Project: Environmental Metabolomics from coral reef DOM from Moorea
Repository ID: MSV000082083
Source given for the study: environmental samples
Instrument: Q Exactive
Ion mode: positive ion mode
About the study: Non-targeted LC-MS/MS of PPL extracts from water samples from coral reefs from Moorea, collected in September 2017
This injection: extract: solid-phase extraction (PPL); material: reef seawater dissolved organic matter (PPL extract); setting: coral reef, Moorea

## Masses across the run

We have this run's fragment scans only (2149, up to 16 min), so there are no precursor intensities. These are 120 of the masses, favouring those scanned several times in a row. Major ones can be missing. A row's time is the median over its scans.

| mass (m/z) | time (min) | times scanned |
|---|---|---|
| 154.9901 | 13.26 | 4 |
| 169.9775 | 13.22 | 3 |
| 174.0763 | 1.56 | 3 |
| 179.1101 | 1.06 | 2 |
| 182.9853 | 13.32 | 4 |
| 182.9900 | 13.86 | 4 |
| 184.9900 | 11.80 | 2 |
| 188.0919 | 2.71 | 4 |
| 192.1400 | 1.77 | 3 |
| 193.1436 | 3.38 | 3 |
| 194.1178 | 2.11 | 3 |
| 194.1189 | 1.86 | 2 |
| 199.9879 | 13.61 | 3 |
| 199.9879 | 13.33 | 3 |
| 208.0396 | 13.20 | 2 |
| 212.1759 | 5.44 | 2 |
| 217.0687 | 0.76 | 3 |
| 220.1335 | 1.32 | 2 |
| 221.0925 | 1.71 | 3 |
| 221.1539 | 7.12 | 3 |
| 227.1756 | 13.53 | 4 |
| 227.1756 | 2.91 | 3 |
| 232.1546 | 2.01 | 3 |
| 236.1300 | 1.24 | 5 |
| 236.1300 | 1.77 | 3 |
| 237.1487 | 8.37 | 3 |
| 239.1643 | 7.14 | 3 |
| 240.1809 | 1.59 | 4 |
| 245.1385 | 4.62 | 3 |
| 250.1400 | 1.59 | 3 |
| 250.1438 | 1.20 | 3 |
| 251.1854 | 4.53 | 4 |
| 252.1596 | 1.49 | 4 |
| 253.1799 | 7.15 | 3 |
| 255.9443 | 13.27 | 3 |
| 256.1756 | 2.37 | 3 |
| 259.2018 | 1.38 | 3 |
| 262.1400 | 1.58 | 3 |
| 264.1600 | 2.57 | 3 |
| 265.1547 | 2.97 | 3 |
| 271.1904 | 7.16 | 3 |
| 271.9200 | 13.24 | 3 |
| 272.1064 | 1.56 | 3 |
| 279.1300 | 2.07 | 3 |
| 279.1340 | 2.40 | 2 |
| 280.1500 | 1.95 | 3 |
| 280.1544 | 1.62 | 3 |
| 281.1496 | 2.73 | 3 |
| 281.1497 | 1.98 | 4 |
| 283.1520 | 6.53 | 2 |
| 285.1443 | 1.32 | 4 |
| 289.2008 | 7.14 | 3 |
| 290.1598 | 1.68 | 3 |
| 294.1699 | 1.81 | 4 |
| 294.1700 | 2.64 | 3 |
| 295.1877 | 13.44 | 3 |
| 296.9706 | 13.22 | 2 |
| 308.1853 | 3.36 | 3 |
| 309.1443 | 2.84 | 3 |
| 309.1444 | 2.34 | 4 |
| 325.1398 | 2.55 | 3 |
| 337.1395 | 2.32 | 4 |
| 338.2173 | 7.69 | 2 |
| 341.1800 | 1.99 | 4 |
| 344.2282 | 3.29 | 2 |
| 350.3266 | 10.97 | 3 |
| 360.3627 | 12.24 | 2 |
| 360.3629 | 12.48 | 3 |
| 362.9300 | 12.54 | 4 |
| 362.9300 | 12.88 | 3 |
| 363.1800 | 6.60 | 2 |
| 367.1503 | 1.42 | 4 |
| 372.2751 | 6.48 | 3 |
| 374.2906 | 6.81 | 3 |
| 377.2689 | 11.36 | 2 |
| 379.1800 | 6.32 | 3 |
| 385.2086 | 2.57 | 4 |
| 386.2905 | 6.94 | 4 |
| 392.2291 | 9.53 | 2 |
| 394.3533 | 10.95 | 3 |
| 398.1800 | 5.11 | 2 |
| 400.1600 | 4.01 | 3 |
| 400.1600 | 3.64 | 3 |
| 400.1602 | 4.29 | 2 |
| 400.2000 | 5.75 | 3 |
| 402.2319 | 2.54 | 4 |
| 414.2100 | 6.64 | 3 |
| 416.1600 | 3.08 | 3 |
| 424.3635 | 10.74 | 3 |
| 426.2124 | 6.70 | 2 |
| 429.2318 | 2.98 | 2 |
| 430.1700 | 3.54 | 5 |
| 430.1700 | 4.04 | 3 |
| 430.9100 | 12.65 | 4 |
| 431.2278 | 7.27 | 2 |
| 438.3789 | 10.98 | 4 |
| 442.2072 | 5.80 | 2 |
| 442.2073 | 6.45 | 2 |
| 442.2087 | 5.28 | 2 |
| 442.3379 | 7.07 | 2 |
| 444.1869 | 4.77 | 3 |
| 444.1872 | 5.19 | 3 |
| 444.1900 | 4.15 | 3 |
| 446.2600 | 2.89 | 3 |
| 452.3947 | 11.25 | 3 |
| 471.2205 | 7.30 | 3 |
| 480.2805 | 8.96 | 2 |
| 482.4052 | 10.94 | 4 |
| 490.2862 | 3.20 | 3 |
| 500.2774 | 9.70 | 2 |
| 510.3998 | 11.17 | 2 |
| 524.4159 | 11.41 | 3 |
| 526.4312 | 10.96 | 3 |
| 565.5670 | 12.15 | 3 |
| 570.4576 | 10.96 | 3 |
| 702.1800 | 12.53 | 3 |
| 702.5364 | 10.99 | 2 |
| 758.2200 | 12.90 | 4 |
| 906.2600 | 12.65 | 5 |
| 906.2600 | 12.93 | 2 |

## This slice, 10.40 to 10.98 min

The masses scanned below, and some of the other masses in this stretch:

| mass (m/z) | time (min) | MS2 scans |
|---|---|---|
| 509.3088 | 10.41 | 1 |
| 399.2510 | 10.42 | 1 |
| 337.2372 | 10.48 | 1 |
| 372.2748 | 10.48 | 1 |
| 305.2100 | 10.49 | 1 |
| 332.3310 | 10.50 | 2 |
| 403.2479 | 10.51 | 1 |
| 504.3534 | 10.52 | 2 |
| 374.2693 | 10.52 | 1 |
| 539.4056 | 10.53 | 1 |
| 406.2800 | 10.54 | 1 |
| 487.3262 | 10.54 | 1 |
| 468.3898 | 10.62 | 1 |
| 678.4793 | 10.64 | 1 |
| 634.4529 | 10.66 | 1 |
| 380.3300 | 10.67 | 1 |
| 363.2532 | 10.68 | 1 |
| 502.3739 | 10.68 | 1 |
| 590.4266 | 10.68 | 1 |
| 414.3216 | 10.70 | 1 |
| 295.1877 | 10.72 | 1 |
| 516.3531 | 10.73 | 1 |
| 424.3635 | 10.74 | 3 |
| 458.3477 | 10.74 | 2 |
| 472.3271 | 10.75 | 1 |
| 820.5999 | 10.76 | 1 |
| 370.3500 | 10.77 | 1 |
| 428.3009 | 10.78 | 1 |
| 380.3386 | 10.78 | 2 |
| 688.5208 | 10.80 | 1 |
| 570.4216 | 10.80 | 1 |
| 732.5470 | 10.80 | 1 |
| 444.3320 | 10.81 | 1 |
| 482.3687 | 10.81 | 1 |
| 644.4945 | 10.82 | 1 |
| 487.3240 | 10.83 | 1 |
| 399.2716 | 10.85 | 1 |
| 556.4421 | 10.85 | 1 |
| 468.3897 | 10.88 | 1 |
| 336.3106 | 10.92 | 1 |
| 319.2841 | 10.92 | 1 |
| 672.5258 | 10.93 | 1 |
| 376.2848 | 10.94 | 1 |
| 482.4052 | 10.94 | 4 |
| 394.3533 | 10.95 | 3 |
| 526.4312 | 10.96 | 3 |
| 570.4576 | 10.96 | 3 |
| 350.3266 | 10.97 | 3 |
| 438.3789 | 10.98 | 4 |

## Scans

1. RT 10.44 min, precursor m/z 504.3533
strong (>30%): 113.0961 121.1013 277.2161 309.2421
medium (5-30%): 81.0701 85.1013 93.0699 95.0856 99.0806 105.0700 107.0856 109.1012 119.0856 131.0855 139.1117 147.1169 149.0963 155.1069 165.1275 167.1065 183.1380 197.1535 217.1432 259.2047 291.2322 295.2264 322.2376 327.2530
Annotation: Likely formula C26H46O8 ([M+NH4]+, ion C26H50NO8+). (p = 0.87)

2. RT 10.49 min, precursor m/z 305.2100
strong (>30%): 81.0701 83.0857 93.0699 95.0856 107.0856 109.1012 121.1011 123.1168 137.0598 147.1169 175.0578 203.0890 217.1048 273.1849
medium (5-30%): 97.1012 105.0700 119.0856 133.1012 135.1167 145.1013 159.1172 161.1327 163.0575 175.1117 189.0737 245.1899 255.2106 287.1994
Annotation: Precursor loses H2O to 287.1994, CH4O to 273.1849, C2H4O2 to 245.1899. Low-mass fragments fit 137.0598 C8H9O2+, 121.1011 C9H13+, 109.1012 C8H13+, 95.0856 C7H11+, 81.0701 C6H9+.

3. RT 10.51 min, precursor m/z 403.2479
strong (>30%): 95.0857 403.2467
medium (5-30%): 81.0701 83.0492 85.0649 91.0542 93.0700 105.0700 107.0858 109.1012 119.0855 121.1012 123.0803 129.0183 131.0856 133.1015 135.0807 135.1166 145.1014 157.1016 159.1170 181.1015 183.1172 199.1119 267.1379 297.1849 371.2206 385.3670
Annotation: Precursor loses CH4O to 371.2206. Tentative composition C24H35O5+. (p = 0.85)

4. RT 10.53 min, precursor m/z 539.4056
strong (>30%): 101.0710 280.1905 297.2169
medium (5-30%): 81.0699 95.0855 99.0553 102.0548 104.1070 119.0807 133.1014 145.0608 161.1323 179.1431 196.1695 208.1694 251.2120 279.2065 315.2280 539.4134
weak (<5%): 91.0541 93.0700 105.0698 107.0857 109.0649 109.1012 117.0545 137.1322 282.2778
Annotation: Likely formula C30H54N2O6 ([M+H]+, ion C30H55N2O6+). (p = 0.85)

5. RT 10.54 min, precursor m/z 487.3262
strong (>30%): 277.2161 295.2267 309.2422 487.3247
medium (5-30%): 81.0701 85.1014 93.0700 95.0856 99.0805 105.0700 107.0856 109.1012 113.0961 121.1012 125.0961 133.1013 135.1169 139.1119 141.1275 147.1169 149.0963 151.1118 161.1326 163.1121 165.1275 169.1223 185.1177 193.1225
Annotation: Appears at about the same time as scan 1, and together they fit one molecule, C26H46O8, as [M+NH4]+ there and [M+H]+ here. The ion is then C26H47O8+.

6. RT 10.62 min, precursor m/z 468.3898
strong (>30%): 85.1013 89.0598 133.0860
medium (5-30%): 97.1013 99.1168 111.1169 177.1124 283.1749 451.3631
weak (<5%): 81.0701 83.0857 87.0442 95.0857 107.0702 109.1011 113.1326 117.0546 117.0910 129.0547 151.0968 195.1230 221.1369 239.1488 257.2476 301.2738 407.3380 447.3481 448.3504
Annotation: Precursor loses NH3 to 451.3631. Likely formula C24H50O7 ([M+NH4]+, ion C24H54NO7+). (p = 0.81). Likely class: Organooxygen compounds.
Chance of each structure for C24H50O7 [M+NH4]+: Hexaethylene glycol monododecyl ether, CCCCCCCCCCCCOCCOCCOCCOCCOCCOCCO, p=0.38; CCCCCCCCCCC(C)OCCOCCOCCOCCOCCOCCO (in silico), p=0.05; other, p=0.57

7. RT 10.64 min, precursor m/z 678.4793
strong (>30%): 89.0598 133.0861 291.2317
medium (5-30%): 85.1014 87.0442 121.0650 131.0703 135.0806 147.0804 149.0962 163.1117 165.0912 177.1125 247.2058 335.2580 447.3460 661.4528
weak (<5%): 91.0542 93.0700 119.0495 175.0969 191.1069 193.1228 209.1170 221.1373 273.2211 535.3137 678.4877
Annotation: Fragments: 291.2317 C19H31O2+, 247.2058 C17H27O+, 133.0861 C6H13O3+, 89.0598 C4H9O2+. Tentatively CCCCCCCCCc1ccc(OCCOCCOCCOCCOCCOCCOCCOCCOCCOCCO)cc1 or a related isomer (C35H64O11, [M+NH4]+). (p = 0.52). Likely class: Phenol ethers.
Chance of each structure for C35H64O11 [M+NH4]+: CCCCCCCCCc1ccc(OCCOCCOCCOCCOCCOCCOCCOCCOCCOCCO)cc1, p=0.18; CCCCCCC(C)(C)c1ccc(OCCOCCOCCOCCOCCOCCOCCOCCOCCOCCO)cc1, p=0.14; CC(C)CC(C)CC(C)c1ccc(OCCOCCOCCOCCOCCOCCOCCOCCOCCOCCO)cc1, p=0.06; other, p=0.62

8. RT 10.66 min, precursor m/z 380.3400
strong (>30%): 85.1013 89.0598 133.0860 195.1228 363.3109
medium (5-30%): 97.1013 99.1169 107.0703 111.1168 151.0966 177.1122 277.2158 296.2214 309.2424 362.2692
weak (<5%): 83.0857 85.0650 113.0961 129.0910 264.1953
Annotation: Low-mass fragments fit 151.0966 C6H15O4+, 133.0860 C6H13O3+, 107.0703 C4H11O3+, 89.0598 C4H9O2+, 85.1013 C6H13+. Often a marker: 133.0860 (polyethylene glycol unit), 89.0598 (polyethylene glycol unit); isomers are possible.

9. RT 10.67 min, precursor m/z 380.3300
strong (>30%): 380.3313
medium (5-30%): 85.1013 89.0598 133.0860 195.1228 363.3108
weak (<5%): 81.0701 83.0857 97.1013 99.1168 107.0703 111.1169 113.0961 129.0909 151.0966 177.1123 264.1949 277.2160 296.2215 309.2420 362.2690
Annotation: Low-mass fragments fit 151.0966 C6H15O4+, 133.0860 C6H13O3+, 107.0703 C4H11O3+, 89.0598 C4H9O2+, 85.1013 C6H13+. Often a marker: 133.0860 (polyethylene glycol unit), 89.0598 (polyethylene glycol unit); isomers are possible.

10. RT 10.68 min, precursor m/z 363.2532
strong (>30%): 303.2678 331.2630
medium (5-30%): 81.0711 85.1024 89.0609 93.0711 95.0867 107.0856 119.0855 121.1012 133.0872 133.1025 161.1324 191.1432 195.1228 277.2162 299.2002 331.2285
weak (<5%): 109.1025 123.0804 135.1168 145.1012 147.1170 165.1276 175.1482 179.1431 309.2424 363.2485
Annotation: Likely formula C22H34O4 ([M+H]+, ion C22H35O4+).

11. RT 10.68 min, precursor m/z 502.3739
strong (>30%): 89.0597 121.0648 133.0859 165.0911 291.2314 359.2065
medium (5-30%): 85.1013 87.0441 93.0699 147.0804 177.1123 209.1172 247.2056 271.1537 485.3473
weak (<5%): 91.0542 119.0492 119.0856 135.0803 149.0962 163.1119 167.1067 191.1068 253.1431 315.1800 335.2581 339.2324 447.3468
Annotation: Precursor loses NH3 to 485.3473. Likely formula C27H48O7 ([M+NH4]+, ion C27H52NO7+). (p = 1.00). Likely class: Benzene and substituted derivatives.
Chance of each structure for C27H48O7 [M+NH4]+: CCCCCCC(C)(C)c1ccc(OCCOCCOCCOCCOCCOCCO)cc1, p=0.21; CCCCCCCCCc1ccc(OCCOCCOCCOCCOCCOCCO)cc1, p=0.14; other, p=0.65

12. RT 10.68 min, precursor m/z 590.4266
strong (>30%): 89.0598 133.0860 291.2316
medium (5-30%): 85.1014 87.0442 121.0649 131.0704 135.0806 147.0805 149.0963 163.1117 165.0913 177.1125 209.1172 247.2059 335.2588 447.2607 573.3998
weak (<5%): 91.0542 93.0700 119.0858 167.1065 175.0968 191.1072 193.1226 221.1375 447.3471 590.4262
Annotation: Precursor loses NH3 to 573.3998. Peaks explained: 573.3998 C31H57O9+, 291.2316 C19H31O2+, 247.2059 C17H27O+, 165.0913 C10H13O2+, 121.0649 C8H9O+, 85.1014 C6H13+. Tentatively CCCCCCCCCc1ccc(OCCOCCOCCOCCOCCOCCOCCOCCO)cc1 or a related isomer (C31H56O9, [M+NH4]+). (p = 0.52).
Chance of each structure for C31H56O9 [M+NH4]+: CCCCCCCCCc1ccc(OCCOCCOCCOCCOCCOCCOCCOCCO)cc1, p=0.30; CCCCCCC(C)(C)c1ccc(OCCOCCOCCOCCOCCOCCOCCOCCO)cc1, p=0.20; other, p=0.50

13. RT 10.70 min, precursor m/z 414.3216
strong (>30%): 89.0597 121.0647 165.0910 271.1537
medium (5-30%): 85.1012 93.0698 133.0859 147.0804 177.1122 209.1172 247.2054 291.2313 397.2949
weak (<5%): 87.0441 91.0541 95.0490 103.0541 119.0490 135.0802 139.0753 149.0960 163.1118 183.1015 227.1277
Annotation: Likely formula C23H40O5 ([M+NH4]+, ion C23H44NO5+). (p = 1.00)

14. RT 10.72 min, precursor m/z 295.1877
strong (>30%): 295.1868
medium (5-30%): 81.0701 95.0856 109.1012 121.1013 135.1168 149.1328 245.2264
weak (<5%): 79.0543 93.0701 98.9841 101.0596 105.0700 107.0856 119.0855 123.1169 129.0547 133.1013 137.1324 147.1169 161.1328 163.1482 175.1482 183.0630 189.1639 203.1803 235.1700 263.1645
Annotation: Likely formula C15H28O4 ([M+Na]+, ion C15H28NaO4+). This ion alone may not settle the call. (p = 0.91)

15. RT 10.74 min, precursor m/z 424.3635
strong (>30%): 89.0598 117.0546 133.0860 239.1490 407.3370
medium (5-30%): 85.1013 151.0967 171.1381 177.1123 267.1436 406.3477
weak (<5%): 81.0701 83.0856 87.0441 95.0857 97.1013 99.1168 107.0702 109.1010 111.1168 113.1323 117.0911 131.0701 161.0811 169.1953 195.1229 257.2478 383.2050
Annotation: Precursor loses NH3 to 407.3370. [M+NH4]+ of C22H46O6; probably Laureth-5, CCCCCCCCCCCCOCCOCCOCCOCCOCCO or a near isomer. (p = 0.79) Likely class: Organooxygen compounds.

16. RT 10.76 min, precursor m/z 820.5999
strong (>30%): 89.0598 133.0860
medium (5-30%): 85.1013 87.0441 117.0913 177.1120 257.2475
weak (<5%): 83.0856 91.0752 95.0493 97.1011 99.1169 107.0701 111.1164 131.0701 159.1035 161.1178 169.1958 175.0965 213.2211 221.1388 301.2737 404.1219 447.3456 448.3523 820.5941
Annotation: Tentatively CCCCCCCCCCCCOCCOCCOCCOCCOCCOCCOCCOCCOCCOCCOCCOCCOCCOCCO or a related isomer (C40H82O15, [M+NH4]+). (p = 0.56)

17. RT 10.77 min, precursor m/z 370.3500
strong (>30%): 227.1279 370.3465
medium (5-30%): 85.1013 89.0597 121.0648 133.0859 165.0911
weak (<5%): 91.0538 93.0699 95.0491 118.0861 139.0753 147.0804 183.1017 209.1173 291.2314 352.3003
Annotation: Low-mass fragments fit 165.0911 C10H13O2+, 133.0859 C6H13O3+, 121.0648 C8H9O+, 89.0597 C4H9O2+, 85.1013 C6H13+. Often a marker: 133.0859 (polyethylene glycol unit), 89.0597 (polyethylene glycol unit); isomers are possible.

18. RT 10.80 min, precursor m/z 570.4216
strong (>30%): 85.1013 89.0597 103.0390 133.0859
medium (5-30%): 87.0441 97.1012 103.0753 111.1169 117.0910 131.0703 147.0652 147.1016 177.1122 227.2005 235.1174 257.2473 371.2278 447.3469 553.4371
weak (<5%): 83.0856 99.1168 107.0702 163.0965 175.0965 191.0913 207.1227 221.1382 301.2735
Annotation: Tentatively CCCCCCCCCCCCOCCOCCOCCOCCOCCOCCOCCOCC(=O)O or a related isomer (C28H56O10, [M+NH4]+). (p = 0.54) Likely class: Carboxylic acids and derivatives.

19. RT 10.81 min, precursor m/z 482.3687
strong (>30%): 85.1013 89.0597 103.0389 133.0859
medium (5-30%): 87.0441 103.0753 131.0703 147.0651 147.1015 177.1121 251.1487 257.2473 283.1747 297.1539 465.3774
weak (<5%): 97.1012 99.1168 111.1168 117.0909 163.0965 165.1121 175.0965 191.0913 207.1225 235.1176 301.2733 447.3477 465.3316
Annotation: Assigned ions: 133.0859 C6H13O3+, 103.0389 C4H7O3+, 89.0597 C4H9O2+. Likely formula C24H48O8 ([M+NH4]+, ion C24H52NO8+). (p = 0.80).
Chance of each structure for C24H48O8 [M+NH4]+: 3,6,9,12,15,18-Hexaoxatriacontanoic acid, CCCCCCCCCCCCOCCOCCOCCOCCOCCOCC(=O)O, p=0.24; other, p=0.76

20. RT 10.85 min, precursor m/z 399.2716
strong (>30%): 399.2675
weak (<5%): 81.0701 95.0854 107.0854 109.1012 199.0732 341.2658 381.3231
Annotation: Tentative composition C20H40NaO6+. (p = 0.51)

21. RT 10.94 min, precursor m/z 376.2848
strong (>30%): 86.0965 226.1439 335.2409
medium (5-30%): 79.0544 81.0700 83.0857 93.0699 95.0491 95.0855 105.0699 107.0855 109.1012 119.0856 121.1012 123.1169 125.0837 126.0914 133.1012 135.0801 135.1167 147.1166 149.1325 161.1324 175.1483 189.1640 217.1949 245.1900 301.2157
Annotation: Likely formula C23H37NO3 ([M+H]+, ion C23H38NO3+). (p = 0.83)

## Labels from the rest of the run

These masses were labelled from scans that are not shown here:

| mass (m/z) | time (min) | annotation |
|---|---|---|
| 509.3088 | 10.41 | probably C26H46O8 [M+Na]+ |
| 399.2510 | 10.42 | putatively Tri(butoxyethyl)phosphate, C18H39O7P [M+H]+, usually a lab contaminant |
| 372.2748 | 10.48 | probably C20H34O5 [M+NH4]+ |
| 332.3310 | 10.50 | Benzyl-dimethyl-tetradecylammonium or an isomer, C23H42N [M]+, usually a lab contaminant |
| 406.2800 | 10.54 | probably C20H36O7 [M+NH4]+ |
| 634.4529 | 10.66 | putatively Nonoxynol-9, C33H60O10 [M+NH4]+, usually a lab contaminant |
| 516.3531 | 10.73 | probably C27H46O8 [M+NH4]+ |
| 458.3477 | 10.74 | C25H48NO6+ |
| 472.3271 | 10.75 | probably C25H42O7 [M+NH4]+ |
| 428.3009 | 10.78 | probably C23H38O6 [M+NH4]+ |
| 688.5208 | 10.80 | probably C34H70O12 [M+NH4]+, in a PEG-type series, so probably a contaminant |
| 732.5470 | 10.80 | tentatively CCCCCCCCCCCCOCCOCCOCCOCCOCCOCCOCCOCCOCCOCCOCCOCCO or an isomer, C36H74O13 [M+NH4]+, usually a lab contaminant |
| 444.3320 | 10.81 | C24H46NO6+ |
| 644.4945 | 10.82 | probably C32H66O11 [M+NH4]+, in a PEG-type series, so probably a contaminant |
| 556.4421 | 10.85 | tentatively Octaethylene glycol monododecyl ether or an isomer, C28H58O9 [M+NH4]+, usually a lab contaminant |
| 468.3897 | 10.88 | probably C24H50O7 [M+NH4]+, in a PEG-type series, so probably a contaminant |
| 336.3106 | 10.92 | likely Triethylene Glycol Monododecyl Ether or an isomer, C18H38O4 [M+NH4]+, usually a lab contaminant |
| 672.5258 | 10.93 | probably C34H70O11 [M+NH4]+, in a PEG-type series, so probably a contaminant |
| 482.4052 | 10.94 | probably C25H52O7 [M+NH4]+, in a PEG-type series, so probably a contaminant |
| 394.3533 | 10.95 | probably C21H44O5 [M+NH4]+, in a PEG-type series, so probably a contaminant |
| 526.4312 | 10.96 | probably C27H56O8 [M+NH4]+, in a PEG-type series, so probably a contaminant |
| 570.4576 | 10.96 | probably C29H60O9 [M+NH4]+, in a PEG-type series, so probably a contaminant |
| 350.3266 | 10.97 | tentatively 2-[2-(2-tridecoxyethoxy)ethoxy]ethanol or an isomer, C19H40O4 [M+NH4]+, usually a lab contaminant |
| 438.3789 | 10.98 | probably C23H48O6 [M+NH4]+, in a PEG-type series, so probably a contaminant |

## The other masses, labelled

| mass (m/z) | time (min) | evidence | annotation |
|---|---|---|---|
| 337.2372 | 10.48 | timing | probably [M+H-H2O]+ of the molecule that gives 372.2748 (C20H34O5) |
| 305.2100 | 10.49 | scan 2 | unknown |
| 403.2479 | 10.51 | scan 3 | tentatively C24H35O5+ |
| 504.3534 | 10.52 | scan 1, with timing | probably [M+NH4]+ of the molecule that gives 487.3262 (C26H46O8) |
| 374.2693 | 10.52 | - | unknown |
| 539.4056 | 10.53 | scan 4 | probably C30H54N2O6 [M+H]+ |
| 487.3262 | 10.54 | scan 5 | probably C26H46O8 [M+H]+ |
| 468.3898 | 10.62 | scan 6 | probably C24H50O7 [M+NH4]+, in a PEG-type series, so probably a contaminant |
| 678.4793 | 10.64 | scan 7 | tentatively CCCCCCCCCc1ccc(OCCOCCOCCOCCOCCOCCOCCOCCOCCOCCO)cc1 or an isomer, C35H64O11 [M+NH4]+, usually a lab contaminant |
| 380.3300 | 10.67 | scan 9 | unknown |
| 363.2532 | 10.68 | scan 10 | probably C22H34O4 [M+H]+ |
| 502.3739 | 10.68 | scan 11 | probably C27H48O7 [M+NH4]+ |
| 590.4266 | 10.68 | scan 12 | tentatively CCCCCCCCCc1ccc(OCCOCCOCCOCCOCCOCCOCCOCCO)cc1 or an isomer, C31H56O9 [M+NH4]+, usually a lab contaminant |
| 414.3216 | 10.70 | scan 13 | probably C23H40O5 [M+NH4]+ |
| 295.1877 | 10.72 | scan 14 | probably C15H28O4 [M+Na]+ |
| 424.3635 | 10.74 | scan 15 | likely Laureth-5 or an isomer, C22H46O6 [M+NH4]+, usually a lab contaminant |
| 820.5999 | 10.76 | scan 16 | tentatively CCCCCCCCCCCCOCCOCCOCCOCCOCCOCCOCCOCCOCCOCCOCCOCCOCCOCCO or an isomer, C40H82O15 [M+NH4]+, usually a lab contaminant |
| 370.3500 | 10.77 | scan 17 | unknown |
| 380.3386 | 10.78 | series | probably a PEG-type polymer or detergent, one of a series with steps of C2H4O |
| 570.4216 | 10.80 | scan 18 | tentatively CCCCCCCCCCCCOCCOCCOCCOCCOCCOCCOCCOCC(=O)O or an isomer, C28H56O10 [M+NH4]+, usually a lab contaminant |
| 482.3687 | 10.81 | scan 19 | probably C24H48O8 [M+NH4]+ |
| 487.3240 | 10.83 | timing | probably [M+Na]+ of the molecule that gives 482.3687 (C24H48O8) |
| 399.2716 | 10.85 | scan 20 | tentatively C20H40NaO6+ |
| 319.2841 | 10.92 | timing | probably [M+H]+ of the molecule that gives 336.3106 (likely Triethylene Glycol Monododecyl Ether or an isomer), usually a lab contaminant |
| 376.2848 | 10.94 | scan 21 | probably C23H37NO3 [M+H]+ |

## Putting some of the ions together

- At 10.48 min, 2 masses probably come from one molecule, C20H34O5: 372.2748 [M+NH4]+ and 337.2372 [M+H-H2O]+.
- At 10.54 min, 2 masses probably come from one molecule, C26H46O8: 487.3262 [M+H]+ and 504.3534 [M+NH4]+.
- At 10.81 min, 2 masses probably come from one molecule, C24H48O8: 482.3687 [M+NH4]+ and 487.3240 [M+Na]+.
- At 10.92 min, 2 masses probably come from one molecule, likely Triethylene Glycol Monododecyl Ether or an isomer (C18H38O4), usually a lab contaminant: 336.3106 [M+NH4]+ and 319.2841 [M+H]+.